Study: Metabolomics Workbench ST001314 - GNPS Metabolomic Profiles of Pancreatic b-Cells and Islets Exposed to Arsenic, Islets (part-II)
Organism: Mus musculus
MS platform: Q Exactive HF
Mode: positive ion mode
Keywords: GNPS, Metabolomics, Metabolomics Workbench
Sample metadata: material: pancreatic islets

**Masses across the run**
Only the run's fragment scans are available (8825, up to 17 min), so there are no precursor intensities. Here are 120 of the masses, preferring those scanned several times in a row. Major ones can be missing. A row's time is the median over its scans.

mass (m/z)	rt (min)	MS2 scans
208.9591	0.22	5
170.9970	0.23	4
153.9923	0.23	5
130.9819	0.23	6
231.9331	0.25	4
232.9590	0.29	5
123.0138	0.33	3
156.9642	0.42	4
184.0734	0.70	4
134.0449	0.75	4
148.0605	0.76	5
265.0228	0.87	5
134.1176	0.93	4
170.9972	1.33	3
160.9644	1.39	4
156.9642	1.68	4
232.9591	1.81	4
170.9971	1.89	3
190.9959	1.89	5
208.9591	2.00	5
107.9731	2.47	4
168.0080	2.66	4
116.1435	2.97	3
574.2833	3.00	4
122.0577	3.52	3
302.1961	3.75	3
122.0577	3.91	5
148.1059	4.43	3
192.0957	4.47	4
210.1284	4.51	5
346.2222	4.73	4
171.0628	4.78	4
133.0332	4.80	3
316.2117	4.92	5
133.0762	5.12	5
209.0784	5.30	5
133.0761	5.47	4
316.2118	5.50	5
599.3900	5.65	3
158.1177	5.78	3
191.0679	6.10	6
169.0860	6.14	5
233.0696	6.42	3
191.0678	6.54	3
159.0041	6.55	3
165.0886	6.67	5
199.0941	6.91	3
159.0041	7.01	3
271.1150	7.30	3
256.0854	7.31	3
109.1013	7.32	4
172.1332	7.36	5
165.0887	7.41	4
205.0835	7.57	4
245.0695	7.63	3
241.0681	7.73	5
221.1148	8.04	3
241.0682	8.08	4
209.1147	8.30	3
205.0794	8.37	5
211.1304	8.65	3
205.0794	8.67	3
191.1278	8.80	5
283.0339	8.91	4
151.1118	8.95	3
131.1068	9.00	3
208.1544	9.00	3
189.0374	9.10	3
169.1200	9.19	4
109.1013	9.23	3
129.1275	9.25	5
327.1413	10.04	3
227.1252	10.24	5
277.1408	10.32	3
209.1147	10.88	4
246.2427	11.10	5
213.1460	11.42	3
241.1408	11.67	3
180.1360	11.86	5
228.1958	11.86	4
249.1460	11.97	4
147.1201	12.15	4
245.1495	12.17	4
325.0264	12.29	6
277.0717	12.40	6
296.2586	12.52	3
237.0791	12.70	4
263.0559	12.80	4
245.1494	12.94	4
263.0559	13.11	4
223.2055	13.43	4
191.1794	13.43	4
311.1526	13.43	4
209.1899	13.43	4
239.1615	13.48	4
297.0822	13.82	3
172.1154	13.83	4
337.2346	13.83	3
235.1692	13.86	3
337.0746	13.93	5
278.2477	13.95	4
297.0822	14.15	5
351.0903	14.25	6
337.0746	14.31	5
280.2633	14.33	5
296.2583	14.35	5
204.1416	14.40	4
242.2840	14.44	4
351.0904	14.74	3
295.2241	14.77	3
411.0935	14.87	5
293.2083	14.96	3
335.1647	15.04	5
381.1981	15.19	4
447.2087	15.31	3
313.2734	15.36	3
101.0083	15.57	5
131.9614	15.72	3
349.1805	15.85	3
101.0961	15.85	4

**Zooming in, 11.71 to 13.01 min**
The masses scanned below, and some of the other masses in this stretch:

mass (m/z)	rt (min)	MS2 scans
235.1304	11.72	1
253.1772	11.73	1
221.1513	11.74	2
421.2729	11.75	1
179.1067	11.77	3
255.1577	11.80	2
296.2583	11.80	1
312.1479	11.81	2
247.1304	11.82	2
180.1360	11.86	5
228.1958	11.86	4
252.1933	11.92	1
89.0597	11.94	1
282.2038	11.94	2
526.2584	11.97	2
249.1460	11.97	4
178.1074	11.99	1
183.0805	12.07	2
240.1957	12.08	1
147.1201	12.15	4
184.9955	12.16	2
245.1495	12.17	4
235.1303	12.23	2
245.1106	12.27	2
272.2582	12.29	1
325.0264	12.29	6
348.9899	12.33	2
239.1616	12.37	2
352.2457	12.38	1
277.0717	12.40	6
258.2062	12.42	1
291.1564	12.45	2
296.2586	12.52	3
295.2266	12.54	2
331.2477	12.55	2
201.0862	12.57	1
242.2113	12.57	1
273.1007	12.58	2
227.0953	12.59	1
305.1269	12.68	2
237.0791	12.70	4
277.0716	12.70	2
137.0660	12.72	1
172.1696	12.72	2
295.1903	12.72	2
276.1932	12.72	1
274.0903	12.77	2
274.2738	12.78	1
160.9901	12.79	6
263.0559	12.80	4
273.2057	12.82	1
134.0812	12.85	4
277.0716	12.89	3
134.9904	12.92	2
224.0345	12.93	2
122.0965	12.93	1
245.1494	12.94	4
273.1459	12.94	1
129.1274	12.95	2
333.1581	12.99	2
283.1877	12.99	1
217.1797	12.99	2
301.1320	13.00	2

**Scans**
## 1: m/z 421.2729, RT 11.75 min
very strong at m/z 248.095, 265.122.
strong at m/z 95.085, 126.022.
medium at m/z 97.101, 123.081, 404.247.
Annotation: Candidate ion formulas, none certain: C20H41N2O5S+, score 0.82; C22H38N4O2P+, score 0.18. If right, neutral C20H40N2O5S, [M+H]+. If C20H41N2O5S+: assigned ions: 404.247 C20H38NO5S+, 265.122 C10H21N2O4S+, 248.095 C10H18NO4S+, 126.022 C2H8NO3S+, 123.081 C8H11O+, 97.101 C7H13+, 95.085 C7H11+.

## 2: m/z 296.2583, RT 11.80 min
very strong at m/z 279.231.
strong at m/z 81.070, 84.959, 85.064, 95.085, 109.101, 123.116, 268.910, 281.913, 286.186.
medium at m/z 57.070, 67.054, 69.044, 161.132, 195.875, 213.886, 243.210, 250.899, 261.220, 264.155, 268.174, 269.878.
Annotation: The ion is C18H34NO2+.
Assigned peaks: 57.070 = C4H9+; 67.054 = C5H7+; 81.070 = C6H9+; 85.064 = C5H9O+; 95.085 = C7H11+; 109.101 = C8H13+; 123.116 = C9H15+; 161.132 = C12H17+; 243.210 = C18H27+ loss of 2 H2O + NH3; 261.220 = C18H29O+ loss of H2O + NH3; 279.231 = C18H31O2+ loss of NH3

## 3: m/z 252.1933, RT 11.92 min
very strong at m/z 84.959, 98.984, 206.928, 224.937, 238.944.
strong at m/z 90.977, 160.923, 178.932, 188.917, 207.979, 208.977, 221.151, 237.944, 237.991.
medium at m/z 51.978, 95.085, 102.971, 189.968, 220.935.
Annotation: Neutral losses: CH5N to 221.151.

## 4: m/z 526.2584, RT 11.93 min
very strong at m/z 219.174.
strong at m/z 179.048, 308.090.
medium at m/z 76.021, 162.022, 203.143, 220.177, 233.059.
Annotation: Likely formula C25H39N3O7S ([M+H]+, ion C25H40N3O7S+).
Assigned peaks: 76.021 = C2H6NS+; 162.022 = C5H8NO3S+; 203.143 = C14H19O+; 219.174 = C15H23O+; 308.090 = C10H18N3O6S+

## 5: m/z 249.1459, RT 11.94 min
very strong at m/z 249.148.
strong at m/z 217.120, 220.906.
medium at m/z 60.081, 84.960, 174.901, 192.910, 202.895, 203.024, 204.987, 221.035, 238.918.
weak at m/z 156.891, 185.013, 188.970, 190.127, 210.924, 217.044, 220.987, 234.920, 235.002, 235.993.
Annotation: Neutral losses: CH4O to 217.120.

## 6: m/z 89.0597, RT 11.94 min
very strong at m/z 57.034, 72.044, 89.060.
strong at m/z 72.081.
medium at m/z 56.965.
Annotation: The ion is C4H9O2+. Possibly formed in the source.
Assigned peaks: 57.034 = C3H5O+ loss of CH4O; 89.060 = C4H9O2+ precursor

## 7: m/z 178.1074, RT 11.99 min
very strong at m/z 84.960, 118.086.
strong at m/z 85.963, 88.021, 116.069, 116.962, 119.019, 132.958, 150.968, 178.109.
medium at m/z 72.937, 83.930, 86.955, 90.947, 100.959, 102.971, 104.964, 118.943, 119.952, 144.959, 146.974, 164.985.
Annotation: Tentative composition C7H16NO4+. Much of the strong signal is not assigned to this ion.

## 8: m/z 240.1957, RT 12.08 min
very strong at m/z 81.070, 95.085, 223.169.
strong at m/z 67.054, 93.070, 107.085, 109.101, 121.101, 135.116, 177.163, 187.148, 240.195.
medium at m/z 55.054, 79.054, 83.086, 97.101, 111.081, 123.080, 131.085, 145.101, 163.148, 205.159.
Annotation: The ion is C14H26NO2+.
Assigned peaks: 55.054 = C4H7+; 67.054 = C5H7+; 79.054 = C6H7+; 81.070 = C6H9+; 83.086 = C6H11+; 93.070 = C7H9+; 95.085 = C7H11+; 97.101 = C7H13+; 107.085 = C8H11+; 109.101 = C8H13+; 111.081 = C7H11O+; 121.101 = C9H13+; 123.080 = C8H11O+; 131.085 = C10H11+; 135.116 = C10H15+; 145.101 = C11H13+; 163.148 = C12H19+ loss of C2H7NO2; 177.163 = C13H21+ loss of CH5NO2; 187.148 = C14H19+ loss of 2 H2O + NH3; 205.159 = C14H21O+ loss of H2O + NH3; 223.169 = C14H23O2+ loss of NH3; 240.195 = C14H26NO2+ precursor

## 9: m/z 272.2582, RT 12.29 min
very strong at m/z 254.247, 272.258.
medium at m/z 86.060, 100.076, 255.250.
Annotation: Likely formula C16H33NO2 ([M+H]+, ion C16H34NO2+).
Assigned peaks: 86.060 = C4H8NO+; 100.076 = C5H10NO+; 254.247 = C16H32NO+ loss of H2O; 272.258 = C16H34NO2+ precursor
Ranked candidates for C16H33NO2 [M+H]+: 0.11 CCCCCCCCCCCCN1CCOC(O)C1 (in silico); 0.89 other

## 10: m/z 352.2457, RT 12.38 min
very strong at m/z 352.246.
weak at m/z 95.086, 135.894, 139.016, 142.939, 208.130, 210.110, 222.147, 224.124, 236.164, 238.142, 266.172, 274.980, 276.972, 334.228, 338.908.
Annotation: Tentative composition C18H35NNaO4+.

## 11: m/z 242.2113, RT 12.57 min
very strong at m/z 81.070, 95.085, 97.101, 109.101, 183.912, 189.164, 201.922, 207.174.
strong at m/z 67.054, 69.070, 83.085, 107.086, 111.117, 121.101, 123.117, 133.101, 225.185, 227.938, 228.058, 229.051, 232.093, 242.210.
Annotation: The ion is C14H28NO2+.
Assigned peaks: 67.054 = C5H7+; 69.070 = C5H9+; 81.070 = C6H9+; 83.085 = C6H11+; 95.085 = C7H11+; 97.101 = C7H13+; 107.086 = C8H11+; 109.101 = C8H13+; 111.117 = C8H15+; 121.101 = C9H13+; 123.117 = C9H15+; 133.101 = C10H13+; 189.164 = C14H21+ loss of 2 H2O + NH3; 207.174 = C14H23O+ loss of H2O + NH3; 225.185 = C14H25O2+ loss of NH3; 242.210 = C14H28NO2+ precursor

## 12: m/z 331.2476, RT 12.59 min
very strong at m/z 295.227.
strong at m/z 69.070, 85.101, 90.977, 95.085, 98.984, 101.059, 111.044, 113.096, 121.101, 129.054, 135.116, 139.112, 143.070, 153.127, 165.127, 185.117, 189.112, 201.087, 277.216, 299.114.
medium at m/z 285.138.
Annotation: Likely formula C18H34O5 ([M+H]+, ion C18H35O5+).
Assigned peaks: 69.070 = C5H9+; 85.101 = C6H13+; 95.085 = C7H11+; 101.059 = C5H9O2+; 111.044 = C6H7O2+; 113.096 = C7H13O+; 121.101 = C9H13+; 129.054 = C6H9O3+; 135.116 = C10H15+; 139.112 = C9H15O+; 143.070 = C7H11O3+; 153.127 = C10H17O+; 165.127 = C11H17O+; 185.117 = C10H17O3+; 189.112 = C9H17O4+; 277.216 = C18H29O2+ loss of 3 H2O; 295.227 = C18H31O3+ loss of 2 H2O

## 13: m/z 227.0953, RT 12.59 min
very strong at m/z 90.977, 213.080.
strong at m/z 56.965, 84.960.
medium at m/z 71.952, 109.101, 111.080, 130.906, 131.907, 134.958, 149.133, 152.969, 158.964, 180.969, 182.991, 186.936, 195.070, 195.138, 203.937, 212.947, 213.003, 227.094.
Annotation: Neutral losses: CH4O to 195.070.

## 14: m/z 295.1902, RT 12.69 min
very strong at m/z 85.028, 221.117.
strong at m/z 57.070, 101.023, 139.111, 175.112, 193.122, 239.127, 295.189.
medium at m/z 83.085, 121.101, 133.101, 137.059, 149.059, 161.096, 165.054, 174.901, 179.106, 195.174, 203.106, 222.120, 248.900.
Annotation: Likely formula C17H26O4 ([M+H]+, ion C17H27O4+).
Assigned peaks: 57.070 = C4H9+; 83.085 = C6H11+; 85.028 = C4H5O2+; 101.023 = C4H5O3+; 121.101 = C9H13+; 133.101 = C10H13+; 137.059 = C8H9O2+; 139.111 = C9H15O+; 149.059 = C9H9O2+; 161.096 = C11H13O+; 165.054 = C9H9O3+; 175.112 = C12H15O+; 179.106 = C11H15O2+; 193.122 = C12H17O2+; 195.174 = C13H23O+; 221.117 = C13H17O3+ loss of C4H10O; 239.127 = C13H19O4+ loss of C4H8; 295.189 = C17H27O4+ precursor

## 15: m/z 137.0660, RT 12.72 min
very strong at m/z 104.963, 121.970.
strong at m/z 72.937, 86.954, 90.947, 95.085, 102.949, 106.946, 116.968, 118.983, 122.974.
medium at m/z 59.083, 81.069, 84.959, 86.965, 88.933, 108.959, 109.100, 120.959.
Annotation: Likely inorganic or metal-containing ion.

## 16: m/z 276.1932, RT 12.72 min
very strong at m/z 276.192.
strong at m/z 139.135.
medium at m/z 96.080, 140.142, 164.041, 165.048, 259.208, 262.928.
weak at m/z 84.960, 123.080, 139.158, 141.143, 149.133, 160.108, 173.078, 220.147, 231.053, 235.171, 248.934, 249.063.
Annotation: The ion is C15H27NNaO2+. Another ion of the same compound would help confirm this.

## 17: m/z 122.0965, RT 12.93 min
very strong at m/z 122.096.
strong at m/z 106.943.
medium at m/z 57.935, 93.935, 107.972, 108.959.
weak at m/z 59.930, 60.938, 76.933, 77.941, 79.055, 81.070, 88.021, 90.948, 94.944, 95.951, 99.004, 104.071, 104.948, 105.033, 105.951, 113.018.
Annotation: Tentative composition C8H12N+. The call may need more than this one scan.

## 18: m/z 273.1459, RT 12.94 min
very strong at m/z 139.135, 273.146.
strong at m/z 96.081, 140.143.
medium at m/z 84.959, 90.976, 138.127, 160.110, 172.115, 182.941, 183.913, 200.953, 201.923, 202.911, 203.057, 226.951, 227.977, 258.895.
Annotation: No annotation.

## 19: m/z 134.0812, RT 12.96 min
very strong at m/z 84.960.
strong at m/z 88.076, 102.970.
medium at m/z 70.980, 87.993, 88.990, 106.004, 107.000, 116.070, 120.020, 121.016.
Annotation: Tentative composition C5H12NO3+. Another ion of the same compound would help confirm this. Much of the strong signal is not assigned to this ion.

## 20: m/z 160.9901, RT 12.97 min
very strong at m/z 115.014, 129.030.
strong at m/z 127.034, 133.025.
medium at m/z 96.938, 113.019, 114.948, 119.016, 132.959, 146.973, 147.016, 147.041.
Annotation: Likely magnesium adduct ion: MgC7H5OS+.

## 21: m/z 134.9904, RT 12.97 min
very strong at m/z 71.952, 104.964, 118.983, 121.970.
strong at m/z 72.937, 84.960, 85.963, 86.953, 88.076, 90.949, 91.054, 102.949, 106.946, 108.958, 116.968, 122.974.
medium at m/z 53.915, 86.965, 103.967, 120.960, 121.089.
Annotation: Likely inorganic or metal-containing ion.

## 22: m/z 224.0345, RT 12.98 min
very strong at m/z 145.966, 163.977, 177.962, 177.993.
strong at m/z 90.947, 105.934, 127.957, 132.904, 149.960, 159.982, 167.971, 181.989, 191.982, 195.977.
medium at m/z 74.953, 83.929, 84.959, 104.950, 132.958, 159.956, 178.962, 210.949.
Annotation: Likely inorganic or metal-containing ion.

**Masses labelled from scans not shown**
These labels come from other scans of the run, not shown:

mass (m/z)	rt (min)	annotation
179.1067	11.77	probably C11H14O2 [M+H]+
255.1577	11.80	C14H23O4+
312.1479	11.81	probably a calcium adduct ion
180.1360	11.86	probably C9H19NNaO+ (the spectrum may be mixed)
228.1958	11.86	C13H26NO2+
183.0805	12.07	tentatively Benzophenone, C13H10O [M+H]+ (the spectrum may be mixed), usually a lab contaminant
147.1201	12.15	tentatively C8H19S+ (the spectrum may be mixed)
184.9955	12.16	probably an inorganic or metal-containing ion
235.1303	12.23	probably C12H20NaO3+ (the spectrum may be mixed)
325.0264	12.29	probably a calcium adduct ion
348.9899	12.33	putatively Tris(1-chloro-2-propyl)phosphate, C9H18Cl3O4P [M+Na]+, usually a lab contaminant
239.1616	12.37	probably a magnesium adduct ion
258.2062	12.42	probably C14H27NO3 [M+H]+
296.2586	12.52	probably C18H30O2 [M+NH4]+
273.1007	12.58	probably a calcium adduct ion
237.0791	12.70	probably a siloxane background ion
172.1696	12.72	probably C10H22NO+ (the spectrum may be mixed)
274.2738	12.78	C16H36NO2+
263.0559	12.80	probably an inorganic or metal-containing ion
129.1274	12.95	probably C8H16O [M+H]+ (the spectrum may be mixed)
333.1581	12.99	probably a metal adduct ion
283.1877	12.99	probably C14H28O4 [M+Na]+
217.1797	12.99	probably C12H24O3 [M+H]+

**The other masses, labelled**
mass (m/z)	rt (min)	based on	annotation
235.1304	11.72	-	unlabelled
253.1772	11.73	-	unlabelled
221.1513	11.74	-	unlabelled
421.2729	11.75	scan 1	unlabelled
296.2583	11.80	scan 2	C18H34NO2+
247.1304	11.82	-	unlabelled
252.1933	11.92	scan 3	unlabelled
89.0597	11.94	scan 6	C4H9O2+
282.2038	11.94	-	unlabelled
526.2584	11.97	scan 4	probably C25H39N3O7S [M+H]+
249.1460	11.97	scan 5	unlabelled
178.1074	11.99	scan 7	tentatively C7H16NO4+ (the spectrum may be mixed)
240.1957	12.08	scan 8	C14H26NO2+
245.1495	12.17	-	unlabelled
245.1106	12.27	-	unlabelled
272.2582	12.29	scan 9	probably C16H33NO2 [M+H]+
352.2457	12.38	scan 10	tentatively C18H35NNaO4+
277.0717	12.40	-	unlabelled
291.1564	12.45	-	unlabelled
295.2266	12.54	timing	probably [M+H-2H2O]+ of the molecule that gives 331.2477 (C18H34O5)
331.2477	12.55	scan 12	probably C18H34O5 [M+H]+
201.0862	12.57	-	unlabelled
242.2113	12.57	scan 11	C14H28NO2+
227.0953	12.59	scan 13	unlabelled
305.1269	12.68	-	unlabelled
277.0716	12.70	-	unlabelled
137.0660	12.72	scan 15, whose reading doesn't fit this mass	unlabelled
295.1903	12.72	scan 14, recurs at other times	probably C17H26O4 [M+H]+ (perhaps background, or a peak's tail)
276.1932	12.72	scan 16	probably C15H27NNaO2+
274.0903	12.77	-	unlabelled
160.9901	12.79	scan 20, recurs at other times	probably a magnesium adduct ion (perhaps background, or a peak's tail)
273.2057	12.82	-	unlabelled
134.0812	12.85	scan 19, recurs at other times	tentatively C5H12NO3+ (the spectrum may be mixed) (perhaps background, or a peak's tail)
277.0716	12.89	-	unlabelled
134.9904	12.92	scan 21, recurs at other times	probably an inorganic or metal-containing ion (perhaps background, or a peak's tail)
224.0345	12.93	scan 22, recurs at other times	probably an inorganic or metal-containing ion (perhaps background, or a peak's tail)
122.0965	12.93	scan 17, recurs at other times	tentatively C8H12N+ (perhaps background, or a peak's tail)
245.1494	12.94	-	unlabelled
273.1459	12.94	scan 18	unlabelled
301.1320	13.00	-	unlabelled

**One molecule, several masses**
- At 12.55 min, 2 masses probably come from one molecule, C18H34O5: 331.2477 [M+H]+ and 295.2266 [M+H-2H2O]+.